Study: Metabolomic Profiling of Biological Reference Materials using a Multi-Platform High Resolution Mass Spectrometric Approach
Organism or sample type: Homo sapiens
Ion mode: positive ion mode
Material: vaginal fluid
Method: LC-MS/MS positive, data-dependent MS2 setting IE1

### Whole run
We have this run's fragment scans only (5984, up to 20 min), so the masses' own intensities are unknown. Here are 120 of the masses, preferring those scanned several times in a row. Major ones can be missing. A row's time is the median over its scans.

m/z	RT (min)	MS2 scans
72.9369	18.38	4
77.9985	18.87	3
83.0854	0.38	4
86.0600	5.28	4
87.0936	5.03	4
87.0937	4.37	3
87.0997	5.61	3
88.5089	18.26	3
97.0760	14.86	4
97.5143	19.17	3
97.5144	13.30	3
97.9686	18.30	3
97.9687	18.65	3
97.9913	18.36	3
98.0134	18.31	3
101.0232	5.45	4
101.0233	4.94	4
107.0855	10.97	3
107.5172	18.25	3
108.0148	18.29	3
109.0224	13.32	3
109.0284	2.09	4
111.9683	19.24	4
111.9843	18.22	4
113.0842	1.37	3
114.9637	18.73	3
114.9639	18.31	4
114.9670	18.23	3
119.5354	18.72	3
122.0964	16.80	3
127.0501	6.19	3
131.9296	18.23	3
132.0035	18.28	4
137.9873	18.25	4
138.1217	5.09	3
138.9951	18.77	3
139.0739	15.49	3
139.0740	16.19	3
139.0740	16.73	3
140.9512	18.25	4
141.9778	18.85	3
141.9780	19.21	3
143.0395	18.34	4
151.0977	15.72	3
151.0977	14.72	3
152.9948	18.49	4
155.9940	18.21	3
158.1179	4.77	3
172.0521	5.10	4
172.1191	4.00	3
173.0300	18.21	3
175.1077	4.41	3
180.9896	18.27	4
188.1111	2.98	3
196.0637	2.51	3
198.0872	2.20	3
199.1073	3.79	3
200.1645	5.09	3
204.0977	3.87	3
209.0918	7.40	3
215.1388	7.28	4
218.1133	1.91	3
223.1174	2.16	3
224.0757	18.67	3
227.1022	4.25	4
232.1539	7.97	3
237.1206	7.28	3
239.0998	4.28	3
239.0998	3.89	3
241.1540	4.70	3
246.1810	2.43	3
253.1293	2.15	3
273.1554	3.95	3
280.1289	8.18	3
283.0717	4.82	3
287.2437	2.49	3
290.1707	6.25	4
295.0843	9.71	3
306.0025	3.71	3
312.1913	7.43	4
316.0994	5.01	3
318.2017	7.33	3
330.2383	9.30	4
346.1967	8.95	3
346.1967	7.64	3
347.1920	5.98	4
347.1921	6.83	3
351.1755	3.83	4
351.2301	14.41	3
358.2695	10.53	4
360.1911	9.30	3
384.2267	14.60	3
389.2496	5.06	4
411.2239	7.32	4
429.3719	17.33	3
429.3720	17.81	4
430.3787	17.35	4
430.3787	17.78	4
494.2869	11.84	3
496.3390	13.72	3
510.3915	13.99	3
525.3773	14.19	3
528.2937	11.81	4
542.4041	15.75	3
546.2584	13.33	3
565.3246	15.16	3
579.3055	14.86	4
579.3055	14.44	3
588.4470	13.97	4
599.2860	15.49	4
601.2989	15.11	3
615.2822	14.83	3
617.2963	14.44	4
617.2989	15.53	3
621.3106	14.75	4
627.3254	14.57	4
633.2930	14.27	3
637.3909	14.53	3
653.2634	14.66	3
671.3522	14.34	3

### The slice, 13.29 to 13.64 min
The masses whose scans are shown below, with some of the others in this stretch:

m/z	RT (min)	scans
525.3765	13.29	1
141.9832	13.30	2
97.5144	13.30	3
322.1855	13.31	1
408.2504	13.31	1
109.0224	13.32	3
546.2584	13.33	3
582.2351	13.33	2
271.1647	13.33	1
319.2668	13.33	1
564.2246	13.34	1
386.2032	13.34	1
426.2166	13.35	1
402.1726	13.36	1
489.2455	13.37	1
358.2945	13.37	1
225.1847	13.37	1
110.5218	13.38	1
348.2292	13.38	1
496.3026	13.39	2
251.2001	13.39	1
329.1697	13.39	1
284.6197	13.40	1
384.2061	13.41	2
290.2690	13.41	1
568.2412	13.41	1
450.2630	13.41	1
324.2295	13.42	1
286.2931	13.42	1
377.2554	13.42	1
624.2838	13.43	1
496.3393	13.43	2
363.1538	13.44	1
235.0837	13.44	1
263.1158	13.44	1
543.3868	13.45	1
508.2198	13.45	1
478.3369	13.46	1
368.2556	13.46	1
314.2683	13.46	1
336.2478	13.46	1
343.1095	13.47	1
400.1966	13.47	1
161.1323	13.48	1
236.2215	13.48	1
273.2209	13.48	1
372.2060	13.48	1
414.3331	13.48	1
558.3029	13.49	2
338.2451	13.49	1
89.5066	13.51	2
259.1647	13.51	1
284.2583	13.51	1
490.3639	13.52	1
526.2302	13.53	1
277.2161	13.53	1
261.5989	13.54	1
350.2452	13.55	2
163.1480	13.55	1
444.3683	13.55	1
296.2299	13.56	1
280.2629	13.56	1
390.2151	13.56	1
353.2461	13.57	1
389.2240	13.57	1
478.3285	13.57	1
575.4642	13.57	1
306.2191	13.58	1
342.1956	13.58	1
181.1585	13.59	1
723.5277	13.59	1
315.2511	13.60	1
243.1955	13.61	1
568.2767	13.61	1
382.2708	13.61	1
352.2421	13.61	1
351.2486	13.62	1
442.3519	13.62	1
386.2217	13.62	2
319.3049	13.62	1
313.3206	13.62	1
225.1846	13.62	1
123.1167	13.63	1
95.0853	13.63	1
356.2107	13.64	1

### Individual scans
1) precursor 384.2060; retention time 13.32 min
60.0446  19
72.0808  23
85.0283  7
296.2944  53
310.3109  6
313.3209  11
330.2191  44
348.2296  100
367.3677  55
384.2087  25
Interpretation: Neutral losses: HCl to 348.2296. Small ions: 85.0283 C4H5O2+, 72.0808 C4H10N+, 60.0446 C2H6NO+.

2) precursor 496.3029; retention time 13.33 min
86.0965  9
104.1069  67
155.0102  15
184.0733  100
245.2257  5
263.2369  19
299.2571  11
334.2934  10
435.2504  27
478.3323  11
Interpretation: Likely formula C23H46NO8P ([M+H]+, ion C23H47NO8P+). Confidence 0.91.
Peak formulas, by exact mass:
  86.0965 = C5H12N+
  104.1069 = C5H14NO+
  155.0102 = C3H8O5P+
  184.0733 = C5H15NO4P+
  245.2257 = C18H29+
  263.2369 = C18H31O+
  299.2571 = C18H35O3+
  435.2504 = C21H40O7P+ loss of C2H7NO

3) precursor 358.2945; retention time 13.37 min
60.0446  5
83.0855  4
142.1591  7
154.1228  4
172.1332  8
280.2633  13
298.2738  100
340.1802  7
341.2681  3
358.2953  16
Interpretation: The ion is C20H40NO4+. Confidence 0.99.
Peak formulas, by exact mass:
  60.0446 = C2H6NO+
  142.1591 = C9H20N+
  172.1332 = C9H18NO2+
  280.2633 = C18H34NO+ loss of C2H6O3
  298.2738 = C18H36NO2+ loss of C2H4O2
  358.2953 = C20H40NO4+ precursor

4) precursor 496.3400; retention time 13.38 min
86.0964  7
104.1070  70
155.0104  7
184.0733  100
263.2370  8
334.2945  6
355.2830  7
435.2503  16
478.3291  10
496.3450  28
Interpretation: LPC 16:0, C24H50NO7P, [M+H]+; lysophosphatidylcholine by its class-specific fragments. The spectrum gives chain length, not branching or attachment site.
Peak formulas, by exact mass:
  86.0964 = C5H12N+
  104.1070 = C5H14NO+
  155.0104 = C3H8O5P+
  184.0733 = C5H15NO4P+
  263.2370 = C18H31O+
  334.2945 = C18H40NO4+
  355.2830 = C21H39O4+
  478.3291 = C24H49NO6P+ loss of H2O
  496.3450 = C24H51NO7P+ precursor

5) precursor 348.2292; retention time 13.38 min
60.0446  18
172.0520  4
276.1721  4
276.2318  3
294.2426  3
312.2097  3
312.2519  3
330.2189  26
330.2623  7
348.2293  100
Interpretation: Neutral losses: H2O to 330.2189, HCl to 312.2519. Small ions: 60.0446 C2H6NO+. Tentative formulas, best first: C17H35NO4P+, score 0.23.

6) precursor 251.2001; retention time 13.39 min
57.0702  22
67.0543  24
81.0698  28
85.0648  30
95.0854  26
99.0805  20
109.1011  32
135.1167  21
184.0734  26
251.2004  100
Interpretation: Small ions: 135.1167 C10H15+, 109.1011 C8H13+, 99.0805 C6H11O+, 95.0854 C7H11+, 85.0648 C5H9O+, 81.0698 C6H9+, 67.0543 C5H7+, 57.0702 C4H9+.

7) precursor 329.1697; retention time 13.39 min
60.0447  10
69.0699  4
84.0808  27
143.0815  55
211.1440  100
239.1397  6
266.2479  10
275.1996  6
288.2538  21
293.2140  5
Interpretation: Small ions: 143.0815 C6H11N2O2+, 84.0808 C5H10N+, 60.0447 C2H6NO+. Commonly read as 84.0808 (lysine or pipecolate immonium), though other structures fit. Tentative formulas, best first: C15H25N2O6+, score 0.10.

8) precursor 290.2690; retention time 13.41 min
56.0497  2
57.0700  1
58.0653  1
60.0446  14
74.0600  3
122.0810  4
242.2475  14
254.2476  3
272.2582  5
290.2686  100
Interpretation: Likely formula C16H35NO3 ([M+H]+, ion C16H36NO3+). Confidence 0.86.
Peak formulas, by exact mass:
  56.0497 = C3H6N+
  57.0700 = C4H9+
  58.0653 = C3H8N+
  60.0446 = C2H6NO+
  74.0600 = C3H8NO+
  122.0810 = C4H12NO3+
  242.2475 = C15H32NO+ loss of CH4O2
  254.2476 = C16H32NO+ loss of 2 H2O
  272.2582 = C16H34NO2+ loss of H2O
  290.2686 = C16H36NO3+ precursor

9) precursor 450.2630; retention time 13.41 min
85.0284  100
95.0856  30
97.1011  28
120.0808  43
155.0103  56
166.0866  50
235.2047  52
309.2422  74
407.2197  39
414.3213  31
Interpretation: Best ion formula, uncertain: C28H36NO4+. The call may need more than this one scan. Confidence 0.61.
Peak formulas, by exact mass:
  85.0284 = C4H5O2+
  95.0856 = C7H11+
  97.1011 = C7H13+
  120.0808 = C8H10N+
  166.0866 = C9H12NO2+
  235.2047 = C16H27O+

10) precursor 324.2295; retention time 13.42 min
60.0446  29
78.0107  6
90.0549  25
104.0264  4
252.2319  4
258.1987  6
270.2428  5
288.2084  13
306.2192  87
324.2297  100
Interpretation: Neutral losses: H2O to 306.2192, 2 H2O to 288.2084. Small ions: 90.0549 C3H8NO2+, 60.0446 C2H6NO+. Tentative formulas, best first: C16H35ClNO3+, score 0.21; C15H35NO4P+, score 0.17.

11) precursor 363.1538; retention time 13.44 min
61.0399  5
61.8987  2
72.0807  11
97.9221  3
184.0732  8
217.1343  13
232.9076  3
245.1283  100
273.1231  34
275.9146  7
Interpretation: Best ion formula, uncertain: C14H29NaO7P+. This ion alone may not settle the call. Confidence 0.55.
Peak formulas, by exact mass:
  245.1283 = C10H23NaO3P+
  273.1231 = C11H23NaO4P+ loss of C3H6O3

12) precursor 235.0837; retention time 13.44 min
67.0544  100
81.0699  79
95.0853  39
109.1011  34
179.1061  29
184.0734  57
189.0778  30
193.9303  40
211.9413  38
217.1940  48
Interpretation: Neutral losses: CH2O2 to 189.0778. Small ions: 95.0853 C7H11+, 81.0699 C6H9+, 67.0544 C5H7+. Tentative formulas, best first: C9H16ClN2O3+, score 0.14.

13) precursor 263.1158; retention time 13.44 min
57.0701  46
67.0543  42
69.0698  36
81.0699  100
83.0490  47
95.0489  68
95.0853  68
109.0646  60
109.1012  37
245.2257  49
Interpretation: Small ions: 109.1012 C8H13+, 109.0646 C7H9O+, 95.0853 C7H11+, 95.0489 C6H7O+, 83.0490 C5H7O+, 81.0699 C6H9+, 69.0698 C5H9+, 67.0543 C5H7+, 57.0701 C4H9+. Tentative formulas, best first: C11H20ClN2O3+, score 0.10.

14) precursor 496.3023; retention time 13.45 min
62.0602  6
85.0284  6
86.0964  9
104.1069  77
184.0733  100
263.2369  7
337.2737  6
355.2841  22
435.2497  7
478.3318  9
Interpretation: The ion is C23H47NO8P+. Confidence 0.94.
Peak formulas, by exact mass:
  62.0602 = C2H8NO+
  85.0284 = C4H5O2+
  86.0964 = C5H12N+
  104.1069 = C5H14NO+
  184.0733 = C5H15NO4P+
  263.2369 = C18H31O+
  337.2737 = C21H37O3+
  355.2841 = C21H39O4+
  435.2497 = C21H40O7P+ loss of C2H7NO

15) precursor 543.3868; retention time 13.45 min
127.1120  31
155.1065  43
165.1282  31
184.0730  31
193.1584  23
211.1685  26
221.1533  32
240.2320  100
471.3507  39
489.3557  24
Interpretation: Neutral losses: 3 H2O to 489.3557. Small ions: 155.1065 C9H15O2+, 127.1120 C8H15O+.

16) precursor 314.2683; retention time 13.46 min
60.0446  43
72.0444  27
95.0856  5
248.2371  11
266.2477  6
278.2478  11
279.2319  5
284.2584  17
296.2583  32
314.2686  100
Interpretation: The ion is C18H36NO3+. Confidence 0.99.
Peak formulas, by exact mass:
  60.0446 = C2H6NO+
  72.0444 = C3H6NO+
  95.0856 = C7H11+
  248.2371 = C17H30N+
  266.2477 = C17H32NO+ loss of CH4O2
  278.2478 = C18H32NO+ loss of 2 H2O
  279.2319 = C18H31O2+ loss of H2O + NH3
  284.2584 = C17H34NO2+ loss of CH2O
  296.2583 = C18H34NO2+ loss of H2O
  314.2686 = C18H36NO3+ precursor

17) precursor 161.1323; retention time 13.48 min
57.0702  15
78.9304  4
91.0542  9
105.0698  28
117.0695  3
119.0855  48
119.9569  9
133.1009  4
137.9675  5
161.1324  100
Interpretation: The ion is C12H17+. May be an in-source fragment. Confidence 1.00.
Peak formulas, by exact mass:
  57.0702 = C4H9+
  91.0542 = C7H7+ loss of C5H10
  105.0698 = C8H9+ loss of C4H8
  117.0695 = C9H9+ loss of C3H8
  119.0855 = C9H11+ loss of C3H6
  133.1009 = C10H13+ loss of C2H4
  161.1324 = C12H17+ precursor

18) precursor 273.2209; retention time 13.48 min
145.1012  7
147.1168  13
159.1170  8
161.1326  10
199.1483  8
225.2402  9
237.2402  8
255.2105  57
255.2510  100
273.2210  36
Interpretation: The ion is C19H29O+.

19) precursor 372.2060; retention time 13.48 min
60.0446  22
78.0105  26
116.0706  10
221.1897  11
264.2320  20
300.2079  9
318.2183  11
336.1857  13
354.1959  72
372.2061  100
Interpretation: Neutral losses: H2O to 354.1959, 2 H2O to 336.1857. Small ions: 116.0706 C5H10NO2+, 60.0446 C2H6NO+.

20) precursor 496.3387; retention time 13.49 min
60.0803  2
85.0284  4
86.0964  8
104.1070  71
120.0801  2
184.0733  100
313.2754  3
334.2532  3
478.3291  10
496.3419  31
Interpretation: lysophosphatidylcholine; LPC 16:0; C24H50NO7P; [M+H]+. The spectrum gives chain length, not branching or attachment site.
Peak formulas, by exact mass:
  86.0964 = C5H12N+
  104.1070 = C5H14NO+
  184.0733 = C5H15NO4P+
  478.3291 = C24H49NO6P+ loss of H2O
  496.3419 = C24H51NO7P+ precursor

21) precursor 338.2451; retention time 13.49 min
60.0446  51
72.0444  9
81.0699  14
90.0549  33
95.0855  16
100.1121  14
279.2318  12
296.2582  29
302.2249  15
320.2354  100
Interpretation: Neutral losses: H2O to 320.2354, 2 H2O to 302.2249. Small ions: 100.1121 C6H14N+, 95.0855 C7H11+, 90.0549 C3H8NO2+, 81.0699 C6H9+, 72.0444 C3H6NO+, 60.0446 C2H6NO+. Tentative formulas, best first: C16H37NO4P+, score 0.12.

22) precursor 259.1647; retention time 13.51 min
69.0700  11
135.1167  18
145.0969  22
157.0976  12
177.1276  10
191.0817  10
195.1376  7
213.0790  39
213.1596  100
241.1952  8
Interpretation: Likely formula C12H22N2O4 ([M+H]+, ion C12H23N2O4+). Confidence 0.85. Class: Carboxylic acids and derivatives.
Peak formulas, by exact mass:
  69.0700 = C5H9+
  135.1167 = C10H15+
  145.0969 = C6H13N2O2+
  157.0976 = C7H13N2O2+
  213.1596 = C11H21N2O2+ loss of CH2O2

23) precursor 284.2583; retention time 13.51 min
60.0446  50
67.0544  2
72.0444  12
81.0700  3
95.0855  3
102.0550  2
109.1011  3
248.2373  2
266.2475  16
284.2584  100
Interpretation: The ion is C17H34NO2+. Confidence 1.00.
Peak formulas, by exact mass:
  60.0446 = C2H6NO+
  67.0544 = C5H7+
  72.0444 = C3H6NO+
  81.0700 = C6H9+
  95.0855 = C7H11+
  102.0550 = C4H8NO2+
  109.1011 = C8H13+
  248.2373 = C17H30N+ loss of 2 H2O
  266.2475 = C17H32NO+ loss of H2O
  284.2584 = C17H34NO2+ precursor

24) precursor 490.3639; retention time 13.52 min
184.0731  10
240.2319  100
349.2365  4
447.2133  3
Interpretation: Tentative formulas, best first: C28H48N3O4+, score 0.54. If right, neutral C28H47N3O4, [M+H]+.

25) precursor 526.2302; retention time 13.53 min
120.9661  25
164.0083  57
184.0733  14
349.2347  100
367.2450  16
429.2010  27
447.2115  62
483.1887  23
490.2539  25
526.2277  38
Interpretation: Neutral losses: HCl to 490.2539.

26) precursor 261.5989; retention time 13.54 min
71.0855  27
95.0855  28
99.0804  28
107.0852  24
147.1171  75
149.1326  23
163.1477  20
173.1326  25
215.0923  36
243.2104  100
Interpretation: No annotation.

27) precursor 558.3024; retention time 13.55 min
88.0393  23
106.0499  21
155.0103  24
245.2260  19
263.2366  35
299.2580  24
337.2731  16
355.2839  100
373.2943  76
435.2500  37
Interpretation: Small ions: 106.0499 C3H8NO3+, 88.0393 C3H6NO2+. Tentative formulas, best first: C24H49NO11P+, score 0.22.

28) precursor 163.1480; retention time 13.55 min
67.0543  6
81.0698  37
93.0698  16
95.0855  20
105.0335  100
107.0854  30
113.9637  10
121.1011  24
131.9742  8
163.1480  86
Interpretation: The ion is C12H19+. Confidence 0.99.
Peak formulas, by exact mass:
  67.0543 = C5H7+ loss of C7H12
  81.0698 = C6H9+ loss of C6H10
  93.0698 = C7H9+ loss of C5H10
  95.0855 = C7H11+ loss of C5H8
  107.0854 = C8H11+ loss of C4H8
  121.1011 = C9H13+ loss of C3H6
  163.1480 = C12H19+ precursor

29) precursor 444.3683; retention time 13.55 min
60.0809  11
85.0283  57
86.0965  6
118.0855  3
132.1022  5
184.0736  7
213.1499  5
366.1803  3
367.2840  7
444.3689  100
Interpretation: Fragments are those of a acylcarnitine. Mass fits CAR 18:0;O, C25H49NO5, as [M+H]+.
Peak formulas, by exact mass:
  60.0809 = C3H10N+
  85.0283 = C4H5O2+
  86.0965 = C5H12N+
  118.0855 = C5H12NO2+
  132.1022 = C6H14NO2+
  367.2840 = C22H39O4+
  444.3689 = C25H50NO5+ precursor

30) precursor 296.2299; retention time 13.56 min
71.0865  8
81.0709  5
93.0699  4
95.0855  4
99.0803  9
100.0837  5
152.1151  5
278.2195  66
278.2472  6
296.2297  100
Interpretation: The ion is C18H31O3+. The selected precursor is its M+1 isotope peak.

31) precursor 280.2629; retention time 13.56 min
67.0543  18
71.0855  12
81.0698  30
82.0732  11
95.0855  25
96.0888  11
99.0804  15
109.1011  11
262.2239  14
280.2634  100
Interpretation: The ion is C18H34NO+. Confidence 0.95.
Peak formulas, by exact mass:
  67.0543 = C5H7+
  71.0855 = C5H11+
  81.0698 = C6H9+
  95.0855 = C7H11+
  99.0804 = C6H11O+
  109.1011 = C8H13+
  280.2634 = C18H34NO+ precursor

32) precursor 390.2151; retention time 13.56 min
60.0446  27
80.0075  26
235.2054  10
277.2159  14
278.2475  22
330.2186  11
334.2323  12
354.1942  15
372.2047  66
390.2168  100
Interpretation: Neutral losses: H2O to 372.2047, 2 H2O to 354.1942. Small ions: 60.0446 C2H6NO+.

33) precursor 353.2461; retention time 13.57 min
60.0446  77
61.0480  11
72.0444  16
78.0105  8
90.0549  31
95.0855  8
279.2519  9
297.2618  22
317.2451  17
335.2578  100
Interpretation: Best ion formula, uncertain: C24H33O2+. A better scan would help confirm this.

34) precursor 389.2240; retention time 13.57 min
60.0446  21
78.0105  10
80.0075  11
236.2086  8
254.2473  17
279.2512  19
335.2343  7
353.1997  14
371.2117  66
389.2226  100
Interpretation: Small ions: 60.0446 C2H6NO+. Tentative formulas, best first: C22H30FN2O3+, score 0.16.

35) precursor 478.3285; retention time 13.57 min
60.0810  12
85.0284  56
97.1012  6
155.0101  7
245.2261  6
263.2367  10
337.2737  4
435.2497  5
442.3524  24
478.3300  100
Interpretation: Best ion formula, uncertain: C24H49NO6P+. Confidence 0.77.
Peak formulas, by exact mass:
  60.0810 = C3H10N+
  85.0284 = C4H5O2+
  97.1012 = C7H13+
  155.0101 = C3H8O5P+
  245.2261 = C18H29+
  263.2367 = C18H31O+
  337.2737 = C21H37O3+
  478.3300 = C24H49NO6P+ precursor

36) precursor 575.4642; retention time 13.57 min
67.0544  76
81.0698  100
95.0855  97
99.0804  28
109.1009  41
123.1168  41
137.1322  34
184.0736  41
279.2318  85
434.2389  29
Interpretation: Small ions: 137.1322 C10H17+, 123.1168 C9H15+, 109.1009 C8H13+, 99.0804 C6H11O+, 95.0855 C7H11+, 81.0698 C6H9+, 67.0544 C5H7+.

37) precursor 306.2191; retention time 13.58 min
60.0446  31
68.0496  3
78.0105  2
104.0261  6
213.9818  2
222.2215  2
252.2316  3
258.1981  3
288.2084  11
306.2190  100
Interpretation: Neutral losses: H2O to 288.2084. Small ions: 68.0496 C4H6N+, 60.0446 C2H6NO+. Tentative formulas, best first: C16H33ClNO2+, score 0.19.

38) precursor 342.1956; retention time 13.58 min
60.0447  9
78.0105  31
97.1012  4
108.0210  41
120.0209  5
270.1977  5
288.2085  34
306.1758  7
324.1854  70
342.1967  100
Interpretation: Likely formula C16H33Cl2NO2 ([M+H]+, ion C16H34Cl2NO2+). Confidence 0.91.
Peak formulas, by exact mass:
  60.0447 = C2H6NO+
  78.0105 = C2H5ClN+
  97.1012 = C7H13+
  108.0210 = C3H7ClNO+
  120.0209 = C4H7ClNO+
  270.1977 = C16H29ClN+
  288.2085 = C16H31ClNO+
  306.1758 = C16H30Cl2N+ loss of 2 H2O
  324.1854 = C16H32Cl2NO+ loss of H2O
  342.1967 = C16H34Cl2NO2+ precursor

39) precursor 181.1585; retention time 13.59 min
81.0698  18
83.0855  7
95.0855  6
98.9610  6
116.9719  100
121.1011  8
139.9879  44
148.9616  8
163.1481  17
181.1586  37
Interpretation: The ion is C12H21O+. Much of the strong signal is not assigned to this ion.

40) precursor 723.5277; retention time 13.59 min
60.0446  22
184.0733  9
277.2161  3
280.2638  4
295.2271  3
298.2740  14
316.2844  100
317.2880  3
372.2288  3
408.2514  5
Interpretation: Small ions: 60.0446 C2H6NO+. Tentative formulas, best first: C42H72N2NaO6+, score 0.12.

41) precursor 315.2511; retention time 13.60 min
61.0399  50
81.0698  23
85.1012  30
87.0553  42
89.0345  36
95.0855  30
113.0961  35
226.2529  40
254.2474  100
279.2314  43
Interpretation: Neutral losses: 2 H2O to 279.2314. Small ions: 113.0961 C7H13O+, 95.0855 C7H11+, 87.0553 C3H7N2O+, 85.1012 C6H13+, 81.0698 C6H9+.

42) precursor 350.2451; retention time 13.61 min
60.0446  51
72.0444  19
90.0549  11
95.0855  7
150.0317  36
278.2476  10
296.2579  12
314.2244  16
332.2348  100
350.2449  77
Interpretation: Neutral losses: H2O to 332.2348, 2 H2O to 314.2244. Small ions: 95.0855 C7H11+, 90.0549 C3H8NO2+, 72.0444 C3H6NO+, 60.0446 C2H6NO+. Tentative formulas, best first: C17H37NO4P+, score 0.38; C22H33NNaO+, score 0.08.

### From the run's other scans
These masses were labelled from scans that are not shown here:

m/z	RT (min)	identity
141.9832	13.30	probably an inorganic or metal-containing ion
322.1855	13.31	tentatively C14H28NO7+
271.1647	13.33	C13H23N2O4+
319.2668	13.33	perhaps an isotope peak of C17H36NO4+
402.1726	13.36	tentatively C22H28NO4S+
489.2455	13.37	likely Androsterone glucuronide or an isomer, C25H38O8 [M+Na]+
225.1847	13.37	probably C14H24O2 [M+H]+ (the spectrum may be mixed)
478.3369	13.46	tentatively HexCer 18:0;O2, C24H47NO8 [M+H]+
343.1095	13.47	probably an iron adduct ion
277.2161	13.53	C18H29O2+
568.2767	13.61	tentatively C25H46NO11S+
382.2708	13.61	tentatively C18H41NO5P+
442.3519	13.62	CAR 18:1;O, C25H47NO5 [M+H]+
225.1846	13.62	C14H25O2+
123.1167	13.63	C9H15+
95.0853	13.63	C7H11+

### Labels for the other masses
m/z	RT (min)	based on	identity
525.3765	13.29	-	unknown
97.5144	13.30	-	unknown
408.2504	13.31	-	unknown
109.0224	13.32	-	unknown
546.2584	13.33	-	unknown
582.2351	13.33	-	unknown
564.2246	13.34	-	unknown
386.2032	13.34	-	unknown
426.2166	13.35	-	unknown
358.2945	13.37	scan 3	C20H40NO4+
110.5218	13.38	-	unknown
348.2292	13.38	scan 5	unknown
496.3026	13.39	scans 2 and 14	probably C23H46NO8P [M+H]+
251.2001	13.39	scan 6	unknown
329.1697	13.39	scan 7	unknown
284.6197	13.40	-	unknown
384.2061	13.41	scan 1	unknown
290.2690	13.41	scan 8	probably C16H35NO3 [M+H]+
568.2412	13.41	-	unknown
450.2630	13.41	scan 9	tentatively C28H36NO4+
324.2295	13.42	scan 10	unknown
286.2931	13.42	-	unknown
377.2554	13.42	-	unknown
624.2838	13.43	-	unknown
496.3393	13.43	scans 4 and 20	LPC 16:0, C24H50NO7P [M+H]+
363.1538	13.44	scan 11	tentatively C14H29NaO7P+
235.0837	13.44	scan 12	unknown
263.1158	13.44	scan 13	unknown
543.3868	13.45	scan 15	unknown
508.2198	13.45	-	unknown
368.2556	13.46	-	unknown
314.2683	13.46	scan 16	C18H36NO3+
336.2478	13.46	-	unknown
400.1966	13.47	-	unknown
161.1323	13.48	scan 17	C12H17+
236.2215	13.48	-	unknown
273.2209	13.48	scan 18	probably C19H29O+
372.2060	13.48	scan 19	unknown
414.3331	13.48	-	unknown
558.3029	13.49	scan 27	unknown
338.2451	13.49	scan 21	unknown
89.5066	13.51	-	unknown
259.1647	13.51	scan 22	probably C12H22N2O4 [M+H]+
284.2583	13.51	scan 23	C17H34NO2+
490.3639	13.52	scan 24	unknown
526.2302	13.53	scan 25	unknown
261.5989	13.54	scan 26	unknown
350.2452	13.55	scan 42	unknown
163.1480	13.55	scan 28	C12H19+
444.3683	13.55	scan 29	CAR 18:0;O, C25H49NO5 [M+H]+
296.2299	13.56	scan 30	perhaps an isotope peak of C18H31O3+
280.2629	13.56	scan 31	C18H34NO+
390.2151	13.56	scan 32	unknown
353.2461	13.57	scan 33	tentatively C24H33O2+
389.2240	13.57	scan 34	unknown
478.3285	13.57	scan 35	tentatively C24H49NO6P+
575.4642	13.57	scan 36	unknown
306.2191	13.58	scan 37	unknown
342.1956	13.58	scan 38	probably C16H33Cl2NO2 [M+H]+
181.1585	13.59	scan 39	probably C12H21O+ (the spectrum may be mixed)
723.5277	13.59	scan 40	unknown
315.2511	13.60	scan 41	unknown
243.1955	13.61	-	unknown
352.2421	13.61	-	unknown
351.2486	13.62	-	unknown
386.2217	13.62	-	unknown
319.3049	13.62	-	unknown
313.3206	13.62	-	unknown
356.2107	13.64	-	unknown